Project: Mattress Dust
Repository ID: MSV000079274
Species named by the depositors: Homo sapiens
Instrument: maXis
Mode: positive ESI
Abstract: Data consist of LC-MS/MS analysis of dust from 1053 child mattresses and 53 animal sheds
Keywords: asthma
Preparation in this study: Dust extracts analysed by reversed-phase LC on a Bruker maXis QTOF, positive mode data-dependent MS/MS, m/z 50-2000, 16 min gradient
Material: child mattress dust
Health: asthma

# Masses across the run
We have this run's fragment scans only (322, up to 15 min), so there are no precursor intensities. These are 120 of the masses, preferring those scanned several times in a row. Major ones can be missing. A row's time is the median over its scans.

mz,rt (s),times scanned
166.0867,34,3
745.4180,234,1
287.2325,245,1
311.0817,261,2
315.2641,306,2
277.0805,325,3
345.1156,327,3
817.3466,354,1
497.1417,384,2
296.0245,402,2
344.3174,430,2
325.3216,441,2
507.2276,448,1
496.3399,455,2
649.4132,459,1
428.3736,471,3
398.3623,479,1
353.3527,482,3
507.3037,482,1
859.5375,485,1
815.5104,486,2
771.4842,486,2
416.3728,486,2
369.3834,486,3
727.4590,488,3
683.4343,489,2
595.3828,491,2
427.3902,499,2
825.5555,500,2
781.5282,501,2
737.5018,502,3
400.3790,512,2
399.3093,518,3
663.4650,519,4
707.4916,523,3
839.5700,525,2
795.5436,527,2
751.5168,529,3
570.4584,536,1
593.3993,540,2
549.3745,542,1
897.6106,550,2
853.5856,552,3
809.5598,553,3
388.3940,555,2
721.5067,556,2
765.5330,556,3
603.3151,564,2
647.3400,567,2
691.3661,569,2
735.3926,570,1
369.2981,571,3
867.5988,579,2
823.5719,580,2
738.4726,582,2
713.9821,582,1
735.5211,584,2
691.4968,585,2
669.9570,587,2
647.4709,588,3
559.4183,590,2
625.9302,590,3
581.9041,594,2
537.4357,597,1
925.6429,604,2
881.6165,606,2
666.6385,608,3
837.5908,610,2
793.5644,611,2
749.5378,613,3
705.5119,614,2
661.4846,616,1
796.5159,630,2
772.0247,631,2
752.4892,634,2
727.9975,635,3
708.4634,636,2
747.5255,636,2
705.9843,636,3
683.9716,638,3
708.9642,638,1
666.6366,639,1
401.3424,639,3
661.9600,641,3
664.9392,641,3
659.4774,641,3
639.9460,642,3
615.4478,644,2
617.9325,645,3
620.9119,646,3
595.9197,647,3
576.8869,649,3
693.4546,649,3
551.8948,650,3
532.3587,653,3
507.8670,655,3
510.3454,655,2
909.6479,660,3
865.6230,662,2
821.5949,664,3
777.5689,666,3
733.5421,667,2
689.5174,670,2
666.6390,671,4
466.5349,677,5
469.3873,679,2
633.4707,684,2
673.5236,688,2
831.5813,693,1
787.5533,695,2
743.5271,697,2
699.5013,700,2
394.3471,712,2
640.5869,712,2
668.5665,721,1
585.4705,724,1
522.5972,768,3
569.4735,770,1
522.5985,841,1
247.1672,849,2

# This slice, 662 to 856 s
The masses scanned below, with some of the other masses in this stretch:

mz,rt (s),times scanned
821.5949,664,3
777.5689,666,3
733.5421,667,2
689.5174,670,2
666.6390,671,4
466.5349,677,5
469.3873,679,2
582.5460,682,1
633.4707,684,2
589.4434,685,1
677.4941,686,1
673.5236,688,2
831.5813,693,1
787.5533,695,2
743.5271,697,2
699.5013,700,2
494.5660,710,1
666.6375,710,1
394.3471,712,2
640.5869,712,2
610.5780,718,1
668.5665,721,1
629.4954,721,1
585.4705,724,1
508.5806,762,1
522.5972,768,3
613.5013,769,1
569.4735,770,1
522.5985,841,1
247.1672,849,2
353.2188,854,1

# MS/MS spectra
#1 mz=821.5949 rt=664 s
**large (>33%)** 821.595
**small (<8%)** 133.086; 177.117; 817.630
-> Tentative composition C42H86NaO13+.

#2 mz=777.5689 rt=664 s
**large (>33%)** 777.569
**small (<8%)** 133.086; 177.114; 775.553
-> Ion formula C40H82NaO12+; adduct and structure open. This ion alone may not settle the call.

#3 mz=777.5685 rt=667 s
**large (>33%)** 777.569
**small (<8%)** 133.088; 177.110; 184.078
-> Ion formula C40H82NaO12+; adduct and structure open. This ion alone may not settle the call.

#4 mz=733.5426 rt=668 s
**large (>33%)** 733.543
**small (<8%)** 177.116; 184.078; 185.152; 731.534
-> Tentative composition C38H78NaO11+. A better scan would help confirm this.

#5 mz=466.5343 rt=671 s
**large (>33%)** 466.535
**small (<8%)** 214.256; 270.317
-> Ion formula C32H68N+; adduct and structure open. Likely class: Organonitrogen compounds. A better scan would help confirm this.
Ranked candidates for C32H68N [M]+:
- hexadecyl-dimethyl-tetradecylazanium, CCCCCCCCCCCCCCCC[N+](C)(C)CCCCCCCCCCCCCC (21%)
- hexadecan-2-yl-dimethyl-tetradecylazanium, CCCCCCCCCCCCCCC(C)[N+](C)(C)CCCCCCCCCCCCCC (7%)
- not listed (72%)

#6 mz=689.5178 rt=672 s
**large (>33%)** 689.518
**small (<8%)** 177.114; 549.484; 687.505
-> Tentative composition C38H74O8P+. A better scan would help confirm this.

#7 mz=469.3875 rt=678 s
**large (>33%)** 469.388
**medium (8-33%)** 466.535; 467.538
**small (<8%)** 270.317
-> Ion formula C26H54NaO5+; adduct and structure open. This ion alone may not settle the call.

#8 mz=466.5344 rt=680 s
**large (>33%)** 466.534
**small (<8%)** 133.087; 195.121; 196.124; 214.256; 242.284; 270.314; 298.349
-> Fragments: 298.349 C20H44N+, 270.314 C18H40N+, 242.284 C16H36N+. Ion formula C32H68N+; adduct and structure open.

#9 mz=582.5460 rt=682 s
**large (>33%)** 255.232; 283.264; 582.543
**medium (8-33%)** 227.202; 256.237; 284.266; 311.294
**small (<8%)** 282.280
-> Tentative composition C36H72NO4+. Likely class: Fatty Acyls.

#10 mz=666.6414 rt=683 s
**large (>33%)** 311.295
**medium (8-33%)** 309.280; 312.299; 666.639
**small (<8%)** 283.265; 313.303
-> Fragment formulas: 311.295 C20H39O2+, 309.280 C20H37O2+, 283.265 C18H35O2+. Tentative composition C42H84NO4+.

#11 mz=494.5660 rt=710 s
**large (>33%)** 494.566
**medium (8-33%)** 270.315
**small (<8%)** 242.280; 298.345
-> Ion formula C34H72N+; adduct and structure open.

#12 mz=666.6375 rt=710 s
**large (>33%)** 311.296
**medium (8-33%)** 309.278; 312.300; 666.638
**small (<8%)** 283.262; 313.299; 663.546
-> Tentative composition C42H84NO4+.

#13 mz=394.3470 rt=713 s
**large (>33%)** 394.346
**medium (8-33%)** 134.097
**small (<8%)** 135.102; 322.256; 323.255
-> Likely DODPA, CC(C)(C)CC(C)(C)c1ccc(Nc2ccc(C(C)(C)CC(C)(C)C)cc2)cc1 (C28H43N, [M+H]+). Likely class: Benzene and substituted derivatives.
Ranked candidates for C28H43N [M+H]+:
- DODPA, CC(C)(C)CC(C)(C)c1ccc(Nc2ccc(C(C)(C)CC(C)(C)C)cc2)cc1 (71%)
- CCCCCC(C)(C)c1ccc(Nc2ccc(C(C)(C)CCCCC)cc2)cc1 (12%)
- CCC(C)(C)C(C)(C)c1ccc(Nc2ccc(C(C)(C)C(C)(C)CC)cc2)cc1 (4%)
- not listed (13%)

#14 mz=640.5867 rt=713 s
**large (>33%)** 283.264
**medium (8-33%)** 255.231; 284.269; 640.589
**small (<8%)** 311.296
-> Tentative composition C39H78NO5+.

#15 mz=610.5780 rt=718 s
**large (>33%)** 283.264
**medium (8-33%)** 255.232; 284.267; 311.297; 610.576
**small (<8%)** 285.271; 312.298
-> Tentative composition C38H76NO4+.
Ranked candidates for C38H76NO4 [M]+:
- bis(2-hexadecanoyloxyethyl)-dimethylazanium, CCCCCCCCCCCCCCCC(=O)OCC[N+](C)(C)CCOC(=O)CCCCCCCCCCCCCCC (36%)
- not listed (64%)

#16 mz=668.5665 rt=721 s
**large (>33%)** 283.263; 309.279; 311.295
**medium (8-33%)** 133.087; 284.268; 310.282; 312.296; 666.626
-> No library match. Candidate ion formulas, none certain: C35H79N3O6P+, score 0.08.

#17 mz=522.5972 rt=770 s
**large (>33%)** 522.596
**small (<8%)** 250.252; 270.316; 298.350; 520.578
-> Ion formula C36H76N+; adduct and structure open.

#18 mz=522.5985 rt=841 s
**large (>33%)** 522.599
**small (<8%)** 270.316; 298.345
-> Ion formula C36H76N+; adduct and structure open.

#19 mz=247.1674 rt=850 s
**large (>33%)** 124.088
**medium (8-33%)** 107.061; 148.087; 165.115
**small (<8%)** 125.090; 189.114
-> Tentative composition C12H19N6+.

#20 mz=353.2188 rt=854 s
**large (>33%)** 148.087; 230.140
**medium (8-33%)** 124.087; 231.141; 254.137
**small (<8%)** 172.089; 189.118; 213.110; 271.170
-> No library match. Candidate ion formulas, none certain: C17H29N4O4+, score 0.13.

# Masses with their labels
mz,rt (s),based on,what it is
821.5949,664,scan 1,tentatively C42H86NaO13+
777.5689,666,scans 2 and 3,probably C40H82NaO12+
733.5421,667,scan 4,tentatively C38H78NaO11+
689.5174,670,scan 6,tentatively C38H74O8P+
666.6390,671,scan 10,tentatively C42H84NO4+
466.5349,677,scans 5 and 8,probably C32H68N+
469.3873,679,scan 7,probably C26H54NaO5+
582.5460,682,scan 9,tentatively C36H72NO4+
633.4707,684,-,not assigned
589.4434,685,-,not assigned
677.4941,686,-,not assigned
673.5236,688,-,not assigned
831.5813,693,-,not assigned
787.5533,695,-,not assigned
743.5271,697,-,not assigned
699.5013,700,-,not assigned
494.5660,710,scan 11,C34H72N+
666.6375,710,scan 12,tentatively C42H84NO4+
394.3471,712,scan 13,"likely DODPA, C28H43N [M+H]+, usually a lab contaminant"
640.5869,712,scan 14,tentatively C39H78NO5+
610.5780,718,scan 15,tentatively C38H76NO4+
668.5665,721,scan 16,not assigned
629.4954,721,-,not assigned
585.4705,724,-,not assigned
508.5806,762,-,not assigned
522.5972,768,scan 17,probably C36H76N+
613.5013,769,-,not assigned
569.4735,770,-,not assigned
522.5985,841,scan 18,C36H76N+
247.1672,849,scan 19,tentatively C12H19N6+
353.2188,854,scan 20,not assigned